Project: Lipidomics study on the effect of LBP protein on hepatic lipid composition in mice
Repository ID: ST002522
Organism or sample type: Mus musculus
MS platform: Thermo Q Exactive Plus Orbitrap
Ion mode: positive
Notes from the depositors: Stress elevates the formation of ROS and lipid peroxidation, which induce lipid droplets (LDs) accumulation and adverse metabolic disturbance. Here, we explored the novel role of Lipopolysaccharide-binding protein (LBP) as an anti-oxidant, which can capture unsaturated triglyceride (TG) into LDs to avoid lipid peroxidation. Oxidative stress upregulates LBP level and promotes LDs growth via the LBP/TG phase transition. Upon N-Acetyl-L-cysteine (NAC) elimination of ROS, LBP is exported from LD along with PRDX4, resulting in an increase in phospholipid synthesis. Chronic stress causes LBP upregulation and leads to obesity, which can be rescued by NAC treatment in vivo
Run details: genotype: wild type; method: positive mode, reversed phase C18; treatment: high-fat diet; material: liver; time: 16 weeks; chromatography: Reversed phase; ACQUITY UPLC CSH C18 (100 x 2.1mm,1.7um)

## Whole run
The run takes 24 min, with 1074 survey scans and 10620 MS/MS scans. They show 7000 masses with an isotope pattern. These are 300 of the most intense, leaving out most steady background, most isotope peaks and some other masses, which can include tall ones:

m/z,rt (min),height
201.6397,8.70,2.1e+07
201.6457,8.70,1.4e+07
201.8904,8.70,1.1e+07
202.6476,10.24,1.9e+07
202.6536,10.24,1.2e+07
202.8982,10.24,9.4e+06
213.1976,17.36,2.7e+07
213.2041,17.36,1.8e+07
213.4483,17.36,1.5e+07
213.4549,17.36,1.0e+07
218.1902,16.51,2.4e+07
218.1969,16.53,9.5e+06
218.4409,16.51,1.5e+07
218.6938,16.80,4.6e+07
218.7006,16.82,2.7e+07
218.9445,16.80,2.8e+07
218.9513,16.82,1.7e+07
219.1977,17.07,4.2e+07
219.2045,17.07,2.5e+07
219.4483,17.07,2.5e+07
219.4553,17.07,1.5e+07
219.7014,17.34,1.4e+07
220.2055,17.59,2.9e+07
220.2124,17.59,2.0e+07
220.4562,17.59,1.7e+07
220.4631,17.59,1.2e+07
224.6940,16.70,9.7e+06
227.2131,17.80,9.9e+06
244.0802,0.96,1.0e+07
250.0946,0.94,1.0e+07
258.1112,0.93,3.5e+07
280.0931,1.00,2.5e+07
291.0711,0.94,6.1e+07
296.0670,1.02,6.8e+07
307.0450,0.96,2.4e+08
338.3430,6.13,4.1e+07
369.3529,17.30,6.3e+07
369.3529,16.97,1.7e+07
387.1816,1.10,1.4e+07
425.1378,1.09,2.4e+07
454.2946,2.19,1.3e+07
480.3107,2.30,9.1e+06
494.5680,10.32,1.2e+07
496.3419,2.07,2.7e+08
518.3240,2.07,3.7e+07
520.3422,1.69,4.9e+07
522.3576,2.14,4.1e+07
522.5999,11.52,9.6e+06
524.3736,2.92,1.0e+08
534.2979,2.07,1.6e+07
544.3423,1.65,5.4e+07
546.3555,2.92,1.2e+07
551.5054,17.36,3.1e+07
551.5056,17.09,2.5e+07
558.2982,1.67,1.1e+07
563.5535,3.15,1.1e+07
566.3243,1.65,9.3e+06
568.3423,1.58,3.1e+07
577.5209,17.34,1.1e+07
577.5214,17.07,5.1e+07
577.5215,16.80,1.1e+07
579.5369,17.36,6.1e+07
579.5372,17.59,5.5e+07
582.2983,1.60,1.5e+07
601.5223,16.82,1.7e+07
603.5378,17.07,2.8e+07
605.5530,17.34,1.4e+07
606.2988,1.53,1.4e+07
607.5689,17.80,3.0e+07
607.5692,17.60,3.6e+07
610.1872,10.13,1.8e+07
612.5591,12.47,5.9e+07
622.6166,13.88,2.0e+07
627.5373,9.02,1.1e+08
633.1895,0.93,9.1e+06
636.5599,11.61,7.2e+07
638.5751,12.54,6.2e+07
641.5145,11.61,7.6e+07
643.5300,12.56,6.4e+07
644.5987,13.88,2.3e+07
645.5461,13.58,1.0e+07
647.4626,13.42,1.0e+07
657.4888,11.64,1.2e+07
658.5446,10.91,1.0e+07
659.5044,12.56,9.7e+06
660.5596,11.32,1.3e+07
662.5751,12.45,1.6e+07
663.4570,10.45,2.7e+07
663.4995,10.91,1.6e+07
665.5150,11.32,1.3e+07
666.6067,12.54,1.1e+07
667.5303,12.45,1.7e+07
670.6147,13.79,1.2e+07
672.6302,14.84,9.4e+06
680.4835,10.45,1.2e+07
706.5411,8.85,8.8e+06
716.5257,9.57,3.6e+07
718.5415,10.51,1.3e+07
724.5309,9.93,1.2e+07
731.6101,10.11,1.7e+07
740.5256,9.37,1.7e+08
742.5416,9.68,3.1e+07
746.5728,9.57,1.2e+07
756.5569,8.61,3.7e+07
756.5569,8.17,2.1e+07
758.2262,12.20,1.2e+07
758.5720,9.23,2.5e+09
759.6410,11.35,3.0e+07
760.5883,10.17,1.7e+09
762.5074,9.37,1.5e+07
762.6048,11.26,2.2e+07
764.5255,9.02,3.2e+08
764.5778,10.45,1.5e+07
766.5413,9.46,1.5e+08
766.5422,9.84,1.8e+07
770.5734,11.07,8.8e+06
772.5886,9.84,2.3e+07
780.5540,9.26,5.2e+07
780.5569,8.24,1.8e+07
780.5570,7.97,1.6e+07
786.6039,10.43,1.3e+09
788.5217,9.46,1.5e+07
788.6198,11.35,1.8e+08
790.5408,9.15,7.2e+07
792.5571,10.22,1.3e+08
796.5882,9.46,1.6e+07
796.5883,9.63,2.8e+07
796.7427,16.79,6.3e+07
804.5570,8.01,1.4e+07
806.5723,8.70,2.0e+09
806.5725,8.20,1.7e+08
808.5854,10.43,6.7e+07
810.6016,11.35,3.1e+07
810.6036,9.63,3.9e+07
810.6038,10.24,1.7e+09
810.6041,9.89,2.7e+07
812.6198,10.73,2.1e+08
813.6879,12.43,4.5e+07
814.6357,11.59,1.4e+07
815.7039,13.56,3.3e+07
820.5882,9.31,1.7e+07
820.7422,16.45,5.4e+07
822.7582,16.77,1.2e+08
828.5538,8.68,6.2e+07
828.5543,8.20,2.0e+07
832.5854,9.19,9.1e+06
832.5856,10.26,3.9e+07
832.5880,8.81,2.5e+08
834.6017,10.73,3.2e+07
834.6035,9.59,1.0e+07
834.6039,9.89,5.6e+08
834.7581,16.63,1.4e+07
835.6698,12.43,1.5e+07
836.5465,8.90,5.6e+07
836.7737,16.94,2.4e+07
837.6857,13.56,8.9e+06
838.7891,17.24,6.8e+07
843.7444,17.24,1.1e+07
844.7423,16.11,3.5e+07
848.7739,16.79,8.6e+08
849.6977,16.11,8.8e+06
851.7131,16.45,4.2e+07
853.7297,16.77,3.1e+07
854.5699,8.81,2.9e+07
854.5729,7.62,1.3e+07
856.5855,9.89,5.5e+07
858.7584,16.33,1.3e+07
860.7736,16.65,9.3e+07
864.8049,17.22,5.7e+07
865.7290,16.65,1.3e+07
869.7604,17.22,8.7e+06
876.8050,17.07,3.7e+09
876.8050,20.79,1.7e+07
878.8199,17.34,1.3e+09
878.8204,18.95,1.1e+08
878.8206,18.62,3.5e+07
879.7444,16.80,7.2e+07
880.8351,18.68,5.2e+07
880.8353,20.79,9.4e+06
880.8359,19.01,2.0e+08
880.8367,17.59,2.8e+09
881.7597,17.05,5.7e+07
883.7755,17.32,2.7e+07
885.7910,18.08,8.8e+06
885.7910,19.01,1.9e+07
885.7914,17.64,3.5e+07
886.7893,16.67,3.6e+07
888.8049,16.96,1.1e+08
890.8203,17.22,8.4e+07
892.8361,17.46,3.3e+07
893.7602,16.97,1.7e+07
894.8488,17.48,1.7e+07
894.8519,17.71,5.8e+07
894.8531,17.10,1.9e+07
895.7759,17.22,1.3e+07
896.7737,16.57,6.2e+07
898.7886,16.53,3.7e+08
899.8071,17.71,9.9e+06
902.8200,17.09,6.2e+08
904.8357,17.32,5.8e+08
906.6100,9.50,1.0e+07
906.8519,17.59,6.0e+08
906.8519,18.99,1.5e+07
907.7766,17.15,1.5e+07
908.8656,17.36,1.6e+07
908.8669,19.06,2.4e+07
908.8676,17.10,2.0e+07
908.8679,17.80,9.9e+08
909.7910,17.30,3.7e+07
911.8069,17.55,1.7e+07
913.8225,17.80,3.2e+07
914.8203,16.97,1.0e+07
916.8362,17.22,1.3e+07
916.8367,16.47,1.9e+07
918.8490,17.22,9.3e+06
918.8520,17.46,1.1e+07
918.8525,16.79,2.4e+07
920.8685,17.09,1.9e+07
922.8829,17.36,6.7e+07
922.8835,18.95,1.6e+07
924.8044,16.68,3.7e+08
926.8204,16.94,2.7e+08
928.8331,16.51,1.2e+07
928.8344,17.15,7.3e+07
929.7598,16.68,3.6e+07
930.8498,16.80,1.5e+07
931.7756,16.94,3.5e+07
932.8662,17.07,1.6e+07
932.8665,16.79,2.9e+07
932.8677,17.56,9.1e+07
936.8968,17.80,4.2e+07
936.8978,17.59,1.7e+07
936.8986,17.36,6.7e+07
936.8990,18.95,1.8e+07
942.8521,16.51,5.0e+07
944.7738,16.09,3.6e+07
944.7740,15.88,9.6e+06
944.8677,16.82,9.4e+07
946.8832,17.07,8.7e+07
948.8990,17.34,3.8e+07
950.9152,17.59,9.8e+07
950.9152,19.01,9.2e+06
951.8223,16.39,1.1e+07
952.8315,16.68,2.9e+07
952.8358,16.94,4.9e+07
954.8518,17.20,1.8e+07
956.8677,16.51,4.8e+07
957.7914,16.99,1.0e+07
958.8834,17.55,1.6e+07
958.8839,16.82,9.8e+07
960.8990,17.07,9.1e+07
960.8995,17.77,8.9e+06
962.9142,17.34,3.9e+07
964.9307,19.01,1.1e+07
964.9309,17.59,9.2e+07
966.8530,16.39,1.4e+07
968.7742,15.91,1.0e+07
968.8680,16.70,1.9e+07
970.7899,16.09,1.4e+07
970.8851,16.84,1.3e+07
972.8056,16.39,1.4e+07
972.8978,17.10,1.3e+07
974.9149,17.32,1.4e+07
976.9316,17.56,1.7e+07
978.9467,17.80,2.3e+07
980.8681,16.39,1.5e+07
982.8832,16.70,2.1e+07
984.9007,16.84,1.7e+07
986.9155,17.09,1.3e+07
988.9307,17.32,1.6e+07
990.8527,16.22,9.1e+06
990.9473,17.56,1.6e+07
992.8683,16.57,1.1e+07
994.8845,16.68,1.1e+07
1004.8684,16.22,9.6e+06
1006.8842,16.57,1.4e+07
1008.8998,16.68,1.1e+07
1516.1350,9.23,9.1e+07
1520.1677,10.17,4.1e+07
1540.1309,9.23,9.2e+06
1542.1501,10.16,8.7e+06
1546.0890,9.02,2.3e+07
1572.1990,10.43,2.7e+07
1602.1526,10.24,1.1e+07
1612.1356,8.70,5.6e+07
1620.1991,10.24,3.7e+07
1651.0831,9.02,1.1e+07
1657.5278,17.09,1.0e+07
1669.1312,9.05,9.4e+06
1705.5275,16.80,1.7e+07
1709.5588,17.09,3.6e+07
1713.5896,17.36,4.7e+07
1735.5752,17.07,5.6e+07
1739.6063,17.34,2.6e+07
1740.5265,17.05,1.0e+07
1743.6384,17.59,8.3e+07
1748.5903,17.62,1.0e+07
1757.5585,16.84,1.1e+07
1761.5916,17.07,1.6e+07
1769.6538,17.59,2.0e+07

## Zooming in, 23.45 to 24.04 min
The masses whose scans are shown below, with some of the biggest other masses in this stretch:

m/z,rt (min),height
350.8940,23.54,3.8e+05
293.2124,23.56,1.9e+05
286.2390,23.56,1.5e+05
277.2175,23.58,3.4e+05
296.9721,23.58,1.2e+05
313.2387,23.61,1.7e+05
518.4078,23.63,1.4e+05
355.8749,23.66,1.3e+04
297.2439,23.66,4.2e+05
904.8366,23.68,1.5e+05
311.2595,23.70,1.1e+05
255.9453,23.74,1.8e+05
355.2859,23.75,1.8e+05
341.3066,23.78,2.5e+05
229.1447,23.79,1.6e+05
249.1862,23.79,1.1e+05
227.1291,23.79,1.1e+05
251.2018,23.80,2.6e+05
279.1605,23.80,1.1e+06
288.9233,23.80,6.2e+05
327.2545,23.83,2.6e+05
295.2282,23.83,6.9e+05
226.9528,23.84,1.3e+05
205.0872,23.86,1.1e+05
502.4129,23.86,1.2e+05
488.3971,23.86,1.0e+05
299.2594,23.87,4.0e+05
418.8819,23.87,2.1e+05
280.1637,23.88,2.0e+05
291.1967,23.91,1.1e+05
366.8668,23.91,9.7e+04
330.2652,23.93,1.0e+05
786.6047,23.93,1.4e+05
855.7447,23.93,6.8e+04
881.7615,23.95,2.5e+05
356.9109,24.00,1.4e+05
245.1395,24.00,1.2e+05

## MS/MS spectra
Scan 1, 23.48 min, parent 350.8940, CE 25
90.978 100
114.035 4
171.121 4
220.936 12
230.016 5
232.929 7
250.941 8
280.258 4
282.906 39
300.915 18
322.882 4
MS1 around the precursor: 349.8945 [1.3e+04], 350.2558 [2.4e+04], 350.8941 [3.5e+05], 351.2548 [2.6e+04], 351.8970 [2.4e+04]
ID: Likely inorganic or metal-containing ion. (p = 0.80)

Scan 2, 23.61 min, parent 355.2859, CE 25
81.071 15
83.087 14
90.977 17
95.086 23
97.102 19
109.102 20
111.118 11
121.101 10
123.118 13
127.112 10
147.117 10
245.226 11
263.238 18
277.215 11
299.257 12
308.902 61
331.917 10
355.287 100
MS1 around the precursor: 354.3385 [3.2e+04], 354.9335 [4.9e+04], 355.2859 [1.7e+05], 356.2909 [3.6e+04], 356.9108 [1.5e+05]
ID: The ion is C21H39O4+.

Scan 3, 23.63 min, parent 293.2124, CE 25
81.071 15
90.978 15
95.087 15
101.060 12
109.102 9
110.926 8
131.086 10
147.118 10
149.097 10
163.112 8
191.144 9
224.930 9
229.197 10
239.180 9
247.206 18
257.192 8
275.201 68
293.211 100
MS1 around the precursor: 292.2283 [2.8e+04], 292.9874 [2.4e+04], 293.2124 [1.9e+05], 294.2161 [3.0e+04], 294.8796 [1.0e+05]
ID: Precursor loses 2 H2O to 257.192, CH2O2 + H2O to 229.197. Small ions: 149.097 C10H13O+, 147.118 C11H15+, 131.086 C10H11+, 109.102 C8H13+, 101.060 C5H9O2+, 95.087 C7H11+, 81.071 C6H9+. No confident formula. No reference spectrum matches.

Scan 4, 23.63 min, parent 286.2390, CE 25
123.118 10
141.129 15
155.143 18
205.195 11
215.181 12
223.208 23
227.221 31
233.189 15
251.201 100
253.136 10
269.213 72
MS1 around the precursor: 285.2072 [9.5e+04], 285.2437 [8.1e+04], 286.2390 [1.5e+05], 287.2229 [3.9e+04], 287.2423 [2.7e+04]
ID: Ion C16H32NO3+, likely [M+NH4]+ of C16H28O3; structure open.

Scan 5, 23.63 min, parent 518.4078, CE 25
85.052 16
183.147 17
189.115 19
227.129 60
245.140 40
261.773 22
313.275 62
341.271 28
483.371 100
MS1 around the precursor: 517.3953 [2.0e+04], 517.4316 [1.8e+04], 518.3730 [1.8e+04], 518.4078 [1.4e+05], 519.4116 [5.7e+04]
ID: Tentative composition C28H56NO7+.
Assigned peaks:
- 189.115 = C9H17O4+
- 227.129 = C12H19O4+
- 245.140 = C12H21O5+
- 341.271 = C20H37O4+
- 483.371 = C28H51O6+ (loss of H2O + NH3)

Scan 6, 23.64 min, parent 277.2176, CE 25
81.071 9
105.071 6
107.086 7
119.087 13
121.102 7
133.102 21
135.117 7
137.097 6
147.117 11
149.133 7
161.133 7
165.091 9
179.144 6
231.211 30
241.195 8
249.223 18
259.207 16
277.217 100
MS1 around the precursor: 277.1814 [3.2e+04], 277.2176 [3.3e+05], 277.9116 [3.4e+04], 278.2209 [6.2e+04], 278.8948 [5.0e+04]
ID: Precursor loses H2O to 259.207, CO to 249.223. Small ions: 133.102 C10H13+, 121.102 C9H13+, 119.087 C9H11+, 107.086 C8H11+, 105.071 C8H9+, 81.071 C6H9+. No confident formula. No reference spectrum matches.

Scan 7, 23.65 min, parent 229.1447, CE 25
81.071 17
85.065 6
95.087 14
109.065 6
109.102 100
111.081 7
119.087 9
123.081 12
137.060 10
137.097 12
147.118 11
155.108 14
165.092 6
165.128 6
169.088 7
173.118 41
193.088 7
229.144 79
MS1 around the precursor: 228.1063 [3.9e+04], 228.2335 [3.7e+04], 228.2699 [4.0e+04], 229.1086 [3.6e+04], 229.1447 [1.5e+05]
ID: Formula candidates: C12H21O4+ 0.84. Top candidate: [M+H]+ of C12H20O4. Assuming C12H21O4+: fragments: 173.118 C9H17O3+, 169.088 C9H13O3+, 165.128 C11H17O+, 165.092 C10H13O2+, 155.108 C9H15O2+, 147.118 C11H15+, 137.097 C9H13O+, 123.081 C8H11O+, 119.087 C9H11+, 111.081 C7H11O+, 109.102 C8H13+, 109.065 C7H9O+, 95.087 C7H11+, 85.065 C5H9O+, 81.071 C6H9+. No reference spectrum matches.

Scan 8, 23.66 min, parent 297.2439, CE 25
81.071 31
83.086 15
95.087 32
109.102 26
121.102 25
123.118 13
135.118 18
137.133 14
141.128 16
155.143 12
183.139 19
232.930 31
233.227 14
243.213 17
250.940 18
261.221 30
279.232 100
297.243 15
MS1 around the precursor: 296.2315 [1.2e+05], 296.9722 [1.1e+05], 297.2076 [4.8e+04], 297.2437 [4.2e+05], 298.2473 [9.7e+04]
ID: The ion is C18H33O3+. (p = 1.00).
Assigned peaks:
- 81.071 = C6H9+
- 83.086 = C6H11+
- 95.087 = C7H11+
- 109.102 = C8H13+
- 121.102 = C9H13+
- 123.118 = C9H15+
- 135.118 = C10H15+
- 137.133 = C10H17+
- 141.128 = C9H17O+
- 155.143 = C10H19O+
- 183.139 = C11H19O2+
- 243.213 = C18H27+ (loss of 3 H2O)
- 297.243 = C18H33O3+ (precursor)

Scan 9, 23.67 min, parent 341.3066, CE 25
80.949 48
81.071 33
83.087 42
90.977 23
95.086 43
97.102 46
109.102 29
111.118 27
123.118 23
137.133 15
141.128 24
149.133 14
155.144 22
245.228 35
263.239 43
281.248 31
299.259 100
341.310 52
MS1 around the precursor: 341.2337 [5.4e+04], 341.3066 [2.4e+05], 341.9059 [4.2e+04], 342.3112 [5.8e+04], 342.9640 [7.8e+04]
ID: Ion C21H41O3+, likely [M+H]+ of C21H40O3; structure open. (p = 0.81).
Assigned peaks:
- 81.071 = C6H9+
- 83.087 = C6H11+
- 95.086 = C7H11+
- 97.102 = C7H13+
- 109.102 = C8H13+
- 111.118 = C8H15+
- 123.118 = C9H15+
- 137.133 = C10H17+
- 141.128 = C9H17O+
- 149.133 = C11H17+
- 155.144 = C10H19O+
- 245.228 = C18H29+
- 263.239 = C18H31O+
- 341.310 = C21H41O3+ (precursor)

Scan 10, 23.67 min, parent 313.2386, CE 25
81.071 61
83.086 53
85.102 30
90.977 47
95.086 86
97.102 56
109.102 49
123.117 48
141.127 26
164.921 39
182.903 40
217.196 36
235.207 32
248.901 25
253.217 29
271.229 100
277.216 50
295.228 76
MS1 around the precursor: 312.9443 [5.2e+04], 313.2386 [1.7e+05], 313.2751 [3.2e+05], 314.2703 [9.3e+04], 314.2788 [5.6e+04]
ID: The ion is C18H33O4+. (p = 0.98).
Assigned peaks:
- 81.071 = C6H9+
- 83.086 = C6H11+
- 85.102 = C6H13+
- 95.086 = C7H11+
- 97.102 = C7H13+
- 109.102 = C8H13+
- 123.117 = C9H15+
- 235.207 = C16H27O+ (loss of C2H6O3)
- 271.229 = C16H31O3+ (loss of C2H2O)

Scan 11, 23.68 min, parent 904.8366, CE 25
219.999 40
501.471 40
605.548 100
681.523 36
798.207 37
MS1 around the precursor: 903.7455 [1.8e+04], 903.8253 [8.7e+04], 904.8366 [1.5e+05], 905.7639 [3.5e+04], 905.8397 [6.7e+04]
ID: Tentative composition C57H110NO6+.

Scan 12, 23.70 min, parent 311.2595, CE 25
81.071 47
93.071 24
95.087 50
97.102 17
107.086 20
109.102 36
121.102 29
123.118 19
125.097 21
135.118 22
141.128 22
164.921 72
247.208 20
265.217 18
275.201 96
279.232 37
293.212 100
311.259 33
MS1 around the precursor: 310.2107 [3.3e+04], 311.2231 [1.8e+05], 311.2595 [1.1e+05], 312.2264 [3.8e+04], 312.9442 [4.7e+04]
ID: The ion is C19H35O3+. This scan alone may not settle the call. (p = 0.98) The spectrum may be mixed.
Assigned peaks:
- 81.071 = C6H9+
- 93.071 = C7H9+
- 95.087 = C7H11+
- 97.102 = C7H13+
- 107.086 = C8H11+
- 109.102 = C8H13+
- 121.102 = C9H13+
- 123.118 = C9H15+
- 125.097 = C8H13O+
- 135.118 = C10H15+
- 141.128 = C9H17O+
- 247.208 = C17H27O+
- 311.259 = C19H35O3+ (precursor)

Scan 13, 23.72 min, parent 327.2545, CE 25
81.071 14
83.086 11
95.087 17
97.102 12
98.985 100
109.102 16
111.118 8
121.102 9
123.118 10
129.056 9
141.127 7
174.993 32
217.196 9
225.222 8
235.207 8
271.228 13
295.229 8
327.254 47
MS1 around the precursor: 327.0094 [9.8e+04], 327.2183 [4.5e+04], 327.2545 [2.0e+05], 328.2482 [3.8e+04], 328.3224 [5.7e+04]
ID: The ion is C19H35O4+. This scan alone may not settle the call. The spectrum may be mixed.

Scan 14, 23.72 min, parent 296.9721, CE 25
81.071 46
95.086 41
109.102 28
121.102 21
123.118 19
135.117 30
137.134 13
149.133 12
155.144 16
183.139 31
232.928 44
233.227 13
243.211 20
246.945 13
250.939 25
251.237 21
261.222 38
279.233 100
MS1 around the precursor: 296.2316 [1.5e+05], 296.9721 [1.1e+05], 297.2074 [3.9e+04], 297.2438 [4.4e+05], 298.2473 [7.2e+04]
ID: Small ions: 95.086 C7H11+, 81.071 C6H9+. No confident formula. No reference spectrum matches. The spectrum may be mixed.

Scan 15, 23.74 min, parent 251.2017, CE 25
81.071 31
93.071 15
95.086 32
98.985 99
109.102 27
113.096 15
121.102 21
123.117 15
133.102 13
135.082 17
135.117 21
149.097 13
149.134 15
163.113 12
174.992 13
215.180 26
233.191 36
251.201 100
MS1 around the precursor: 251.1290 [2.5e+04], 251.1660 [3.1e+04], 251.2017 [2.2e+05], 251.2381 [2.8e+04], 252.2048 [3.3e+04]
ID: The ion is C16H27O2+. (p = 1.00).
Assigned peaks:
- 81.071 = C6H9+
- 93.071 = C7H9+
- 95.086 = C7H11+
- 109.102 = C8H13+
- 113.096 = C7H13O+
- 121.102 = C9H13+
- 123.117 = C9H15+
- 133.102 = C10H13+
- 135.082 = C9H11O+
- 135.117 = C10H15+
- 149.097 = C10H13O+
- 149.134 = C11H17+
- 163.113 = C11H15O+ (loss of C5H12O)
- 251.201 = C16H27O2+ (precursor)

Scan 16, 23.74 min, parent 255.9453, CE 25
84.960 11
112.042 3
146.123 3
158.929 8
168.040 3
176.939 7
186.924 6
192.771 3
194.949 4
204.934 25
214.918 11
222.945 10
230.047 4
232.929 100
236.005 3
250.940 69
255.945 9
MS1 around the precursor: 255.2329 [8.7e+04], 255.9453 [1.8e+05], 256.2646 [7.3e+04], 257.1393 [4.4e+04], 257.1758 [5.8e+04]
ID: Likely inorganic or metal-containing ion. (p = 0.80)

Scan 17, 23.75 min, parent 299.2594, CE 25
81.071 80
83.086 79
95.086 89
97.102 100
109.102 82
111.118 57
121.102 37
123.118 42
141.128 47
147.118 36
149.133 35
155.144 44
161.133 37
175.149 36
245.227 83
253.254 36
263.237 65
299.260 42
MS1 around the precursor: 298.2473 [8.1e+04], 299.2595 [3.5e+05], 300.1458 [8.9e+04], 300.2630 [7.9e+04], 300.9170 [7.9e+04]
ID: Ion C18H35O3+, likely [M+H]+ of C18H34O3; structure open. (p = 0.79).
Candidates for C18H34O3 [M+H]+, with the chance of each:
- FA 18:1+1O, CCCCCCCCC1OC1CCCCCCCC(=O)O 15%
- 10-Oxooctadecanoic acid, CCCCCCCCC(=O)CCCCCCCCC(=O)O 5%
- 12-Oxooctadecanoic acid, CCCCCCC(=O)CCCCCCCCCCC(=O)O 4%
- not listed 76%
Assigned peaks:
- 81.071 = C6H9+
- 83.086 = C6H11+
- 95.086 = C7H11+
- 97.102 = C7H13+
- 109.102 = C8H13+
- 111.118 = C8H15+
- 121.102 = C9H13+
- 123.118 = C9H15+
- 141.128 = C9H17O+
- 147.118 = C11H15+
- 149.133 = C11H17+
- 155.144 = C10H19O+
- 161.133 = C12H17+
- 253.254 = C17H33O+ (loss of CH2O2)
- 299.260 = C18H35O3+ (precursor)

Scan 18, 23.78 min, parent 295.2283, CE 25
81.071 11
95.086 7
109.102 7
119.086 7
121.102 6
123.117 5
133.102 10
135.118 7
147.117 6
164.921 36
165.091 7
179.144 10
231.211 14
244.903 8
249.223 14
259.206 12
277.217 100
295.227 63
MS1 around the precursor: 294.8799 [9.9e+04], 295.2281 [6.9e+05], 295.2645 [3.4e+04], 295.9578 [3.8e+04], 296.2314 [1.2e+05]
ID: Precursor loses CH2O2 to 249.223. Small ions: 135.118 C10H15+, 133.102 C10H13+, 123.117 C9H15+, 121.102 C9H13+, 119.086 C9H11+, 109.102 C8H13+, 95.086 C7H11+, 81.071 C6H9+. No confident formula. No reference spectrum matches.

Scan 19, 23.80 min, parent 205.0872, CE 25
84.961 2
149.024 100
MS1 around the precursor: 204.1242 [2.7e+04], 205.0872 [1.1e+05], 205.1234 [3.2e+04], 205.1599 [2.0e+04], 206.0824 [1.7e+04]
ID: Tentative composition C12H13O3+. (p = 0.85).
Candidates for C12H14O4 [M+H-H2O]+, with the chance of each:
- Diethyl phthalate, CCOC(=O)c1ccccc1C(=O)OCC 17%
- not listed 83%
Assigned peaks:
- 149.024 = C8H5O3+ (loss of C4H8)

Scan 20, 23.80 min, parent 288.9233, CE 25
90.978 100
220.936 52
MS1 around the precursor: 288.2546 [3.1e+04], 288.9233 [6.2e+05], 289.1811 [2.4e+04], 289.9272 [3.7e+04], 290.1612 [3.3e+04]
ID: Likely inorganic or metal-containing ion. (p = 0.65)

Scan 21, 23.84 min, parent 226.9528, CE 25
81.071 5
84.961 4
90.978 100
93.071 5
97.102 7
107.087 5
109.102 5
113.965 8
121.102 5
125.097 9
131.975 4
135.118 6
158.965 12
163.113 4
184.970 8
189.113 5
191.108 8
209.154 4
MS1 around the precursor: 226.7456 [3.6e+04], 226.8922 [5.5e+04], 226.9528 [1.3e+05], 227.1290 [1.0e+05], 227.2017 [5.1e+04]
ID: No confident formula. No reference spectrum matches. The spectrum may be mixed.

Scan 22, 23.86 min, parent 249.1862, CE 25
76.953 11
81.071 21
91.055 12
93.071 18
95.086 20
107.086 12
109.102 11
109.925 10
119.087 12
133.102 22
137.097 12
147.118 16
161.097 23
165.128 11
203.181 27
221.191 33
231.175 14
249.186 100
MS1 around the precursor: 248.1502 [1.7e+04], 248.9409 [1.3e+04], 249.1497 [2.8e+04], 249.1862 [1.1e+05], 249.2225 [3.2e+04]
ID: The ion is C16H25O2+. (p = 1.00).
Assigned peaks:
- 81.071 = C6H9+
- 91.055 = C7H7+
- 93.071 = C7H9+
- 95.086 = C7H11+
- 107.086 = C8H11+
- 109.102 = C8H13+
- 119.087 = C9H11+
- 133.102 = C10H13+
- 137.097 = C9H13O+
- 147.118 = C11H15+
- 161.097 = C11H13O+ (loss of C5H12O)
- 203.181 = C15H23+ (loss of CH2O2)
- 231.175 = C16H23O+ (loss of H2O)
- 249.186 = C16H25O2+ (precursor)

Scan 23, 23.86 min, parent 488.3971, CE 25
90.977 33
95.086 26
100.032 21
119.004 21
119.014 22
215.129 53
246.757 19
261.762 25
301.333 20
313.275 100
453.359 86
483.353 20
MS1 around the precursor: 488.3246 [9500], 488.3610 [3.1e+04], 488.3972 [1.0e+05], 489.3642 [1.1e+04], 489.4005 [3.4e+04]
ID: The ion is C27H54NO6+. This scan alone may not settle the call.

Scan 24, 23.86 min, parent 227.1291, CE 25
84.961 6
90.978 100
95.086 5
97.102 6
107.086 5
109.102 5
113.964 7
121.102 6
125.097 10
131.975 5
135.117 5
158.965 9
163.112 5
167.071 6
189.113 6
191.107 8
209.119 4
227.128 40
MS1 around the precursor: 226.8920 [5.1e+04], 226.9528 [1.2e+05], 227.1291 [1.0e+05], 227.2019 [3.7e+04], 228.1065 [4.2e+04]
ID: Tentative composition C12H19O4+. Much of the strong signal is not assigned to this ion. The spectrum may be mixed.

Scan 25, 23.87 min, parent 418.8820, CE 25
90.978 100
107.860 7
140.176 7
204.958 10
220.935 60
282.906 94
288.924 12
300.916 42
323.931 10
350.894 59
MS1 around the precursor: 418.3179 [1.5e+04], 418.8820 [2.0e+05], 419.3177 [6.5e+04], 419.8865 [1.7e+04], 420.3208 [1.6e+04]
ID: Likely inorganic or metal-containing ion. (p = 0.80)

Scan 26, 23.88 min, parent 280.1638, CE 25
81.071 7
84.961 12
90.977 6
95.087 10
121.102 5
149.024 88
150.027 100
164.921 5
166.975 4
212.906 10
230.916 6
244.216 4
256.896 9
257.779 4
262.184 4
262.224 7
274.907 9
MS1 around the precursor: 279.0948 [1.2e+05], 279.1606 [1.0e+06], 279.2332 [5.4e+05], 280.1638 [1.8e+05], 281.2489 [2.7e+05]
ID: The ion is C16H23O4+. What was isolated is the M+1 isotope of that ion. The spectrum may be mixed.

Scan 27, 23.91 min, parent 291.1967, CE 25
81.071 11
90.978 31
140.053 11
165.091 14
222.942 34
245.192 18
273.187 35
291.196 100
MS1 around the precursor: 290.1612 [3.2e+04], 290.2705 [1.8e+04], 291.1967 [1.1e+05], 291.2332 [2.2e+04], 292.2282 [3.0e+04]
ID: The ion is C18H27O3+. (p = 0.98).
Assigned peaks:
- 81.071 = C6H9+
- 165.091 = C10H13O2+
- 245.192 = C17H25O+ (loss of CH2O2)
- 273.187 = C18H25O2+ (loss of H2O)
- 291.196 = C18H27O3+ (precursor)

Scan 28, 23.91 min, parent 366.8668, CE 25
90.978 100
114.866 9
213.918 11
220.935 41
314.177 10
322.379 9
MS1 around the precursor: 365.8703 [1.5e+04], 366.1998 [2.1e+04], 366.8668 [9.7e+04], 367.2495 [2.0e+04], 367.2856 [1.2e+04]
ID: Likely inorganic or metal-containing ion. (p = 0.65)

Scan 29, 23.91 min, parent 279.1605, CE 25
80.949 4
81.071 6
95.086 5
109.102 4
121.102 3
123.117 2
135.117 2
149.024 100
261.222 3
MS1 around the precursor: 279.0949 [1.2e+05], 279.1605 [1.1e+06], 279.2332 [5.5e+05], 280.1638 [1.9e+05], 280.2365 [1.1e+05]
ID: Ion C16H23O4+, likely [M+H]+ of C16H22O4; structure open. (p = 0.97). Class: Benzene and substituted derivatives.
Assigned peaks:
- 81.071 = C6H9+
- 95.086 = C7H11+
- 149.024 = C8H5O3+

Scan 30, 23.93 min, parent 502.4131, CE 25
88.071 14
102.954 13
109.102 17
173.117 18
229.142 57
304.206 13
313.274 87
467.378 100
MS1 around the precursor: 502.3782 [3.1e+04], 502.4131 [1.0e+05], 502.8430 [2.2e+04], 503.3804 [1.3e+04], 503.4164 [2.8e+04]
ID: The ion is C28H56NO6+. This scan alone may not settle the call.

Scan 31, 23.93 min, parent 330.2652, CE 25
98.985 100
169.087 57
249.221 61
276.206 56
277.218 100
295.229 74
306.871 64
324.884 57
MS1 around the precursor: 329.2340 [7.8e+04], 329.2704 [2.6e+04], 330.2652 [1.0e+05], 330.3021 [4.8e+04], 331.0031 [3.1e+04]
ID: Ion C18H36NO4+, likely [M+NH4]+ of C18H32O4; structure open. The spectrum may be mixed.

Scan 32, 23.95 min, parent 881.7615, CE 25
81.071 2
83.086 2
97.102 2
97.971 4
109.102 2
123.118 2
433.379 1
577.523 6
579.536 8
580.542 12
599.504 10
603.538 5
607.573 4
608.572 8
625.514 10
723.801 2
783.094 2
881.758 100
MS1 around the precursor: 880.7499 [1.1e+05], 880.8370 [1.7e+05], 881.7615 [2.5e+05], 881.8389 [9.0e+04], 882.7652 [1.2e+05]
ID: Small ions: 123.118 C9H15+, 109.102 C8H13+, 97.102 C7H13+, 83.086 C6H11+, 81.071 C6H9+. No confident formula. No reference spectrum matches.

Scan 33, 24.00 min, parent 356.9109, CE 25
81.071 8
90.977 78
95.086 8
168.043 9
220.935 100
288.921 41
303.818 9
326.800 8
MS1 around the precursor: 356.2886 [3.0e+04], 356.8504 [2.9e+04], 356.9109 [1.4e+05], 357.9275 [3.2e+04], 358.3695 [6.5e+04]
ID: Small ions: 95.086 C7H11+, 81.071 C6H9+. No confident formula. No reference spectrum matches.

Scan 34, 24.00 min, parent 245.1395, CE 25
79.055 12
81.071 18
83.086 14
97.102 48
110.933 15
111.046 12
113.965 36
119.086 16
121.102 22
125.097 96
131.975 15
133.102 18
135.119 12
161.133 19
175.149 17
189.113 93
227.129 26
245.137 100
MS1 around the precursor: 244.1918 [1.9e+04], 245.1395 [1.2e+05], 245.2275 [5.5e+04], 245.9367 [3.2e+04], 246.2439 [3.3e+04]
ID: Small ions: 121.102 C9H13+, 97.102 C7H13+, 83.086 C6H11+, 81.071 C6H9+, 79.055 C6H7+. No confident formula. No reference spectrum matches. The spectrum may be mixed.

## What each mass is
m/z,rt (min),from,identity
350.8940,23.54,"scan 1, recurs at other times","probably an inorganic or metal-containing ion (perhaps background, or a peak's tail)"
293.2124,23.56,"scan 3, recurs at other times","not assigned (perhaps background, or a peak's tail)"
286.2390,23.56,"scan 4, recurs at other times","probably C16H28O3 [M+NH4]+ (perhaps background, or a peak's tail)"
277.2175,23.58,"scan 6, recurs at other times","not assigned (perhaps background, or a peak's tail)"
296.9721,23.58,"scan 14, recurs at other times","not assigned (perhaps background, or a peak's tail)"
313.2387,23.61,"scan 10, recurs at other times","C18H33O4+ (perhaps background, or a peak's tail)"
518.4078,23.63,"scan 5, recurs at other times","tentatively C28H56NO7+ (perhaps background, or a peak's tail)"
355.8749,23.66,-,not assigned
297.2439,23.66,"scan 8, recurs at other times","C18H33O3+ (perhaps background, or a peak's tail)"
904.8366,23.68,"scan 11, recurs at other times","tentatively C57H110NO6+ (perhaps background, or a peak's tail)"
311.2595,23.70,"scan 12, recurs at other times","probably C19H35O3+ (the spectrum may be mixed) (perhaps background, or a peak's tail)"
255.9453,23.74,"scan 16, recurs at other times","probably an inorganic or metal-containing ion (perhaps background, or a peak's tail)"
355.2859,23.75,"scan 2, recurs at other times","probably C21H39O4+ (perhaps background, or a peak's tail)"
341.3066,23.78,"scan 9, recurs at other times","probably C21H40O3 [M+H]+ (perhaps background, or a peak's tail)"
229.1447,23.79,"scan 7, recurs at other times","not assigned (perhaps background, or a peak's tail)"
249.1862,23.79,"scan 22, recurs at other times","C16H25O2+ (perhaps background, or a peak's tail)"
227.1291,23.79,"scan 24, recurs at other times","tentatively C12H19O4+ (the spectrum may be mixed) (perhaps background, or a peak's tail)"
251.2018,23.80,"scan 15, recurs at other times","C16H27O2+ (perhaps background, or a peak's tail)"
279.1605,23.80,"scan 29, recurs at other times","probably C16H22O4 [M+H]+ (perhaps background, or a peak's tail)"
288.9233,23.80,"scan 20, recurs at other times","probably an inorganic or metal-containing ion (perhaps background, or a peak's tail)"
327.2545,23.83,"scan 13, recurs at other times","probably C19H35O4+ (the spectrum may be mixed) (perhaps background, or a peak's tail)"
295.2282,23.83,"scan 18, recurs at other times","not assigned (perhaps background, or a peak's tail)"
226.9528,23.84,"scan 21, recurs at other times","not assigned (perhaps background, or a peak's tail)"
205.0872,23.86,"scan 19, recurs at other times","tentatively C12H13O3+ (perhaps background, or a peak's tail)"
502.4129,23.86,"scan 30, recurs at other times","probably C28H56NO6+ (perhaps background, or a peak's tail)"
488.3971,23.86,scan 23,probably C27H54NO6+
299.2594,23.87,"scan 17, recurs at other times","probably C18H34O3 [M+H]+ (perhaps background, or a peak's tail)"
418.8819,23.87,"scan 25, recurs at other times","probably an inorganic or metal-containing ion (perhaps background, or a peak's tail)"
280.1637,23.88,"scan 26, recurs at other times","perhaps an isotope peak of C16H23O4+ (perhaps background, or a peak's tail)"
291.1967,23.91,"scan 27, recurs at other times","C18H27O3+ (perhaps background, or a peak's tail)"
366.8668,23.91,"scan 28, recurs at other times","probably an inorganic or metal-containing ion (perhaps background, or a peak's tail)"
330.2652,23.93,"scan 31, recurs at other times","probably C18H32O4 [M+NH4]+ (the spectrum may be mixed) (perhaps background, or a peak's tail)"
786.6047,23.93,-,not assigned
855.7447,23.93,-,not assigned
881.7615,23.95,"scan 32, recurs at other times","not assigned (perhaps background, or a peak's tail)"
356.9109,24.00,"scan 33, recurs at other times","not assigned (perhaps background, or a peak's tail)"
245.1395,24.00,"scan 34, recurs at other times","not assigned (perhaps background, or a peak's tail)"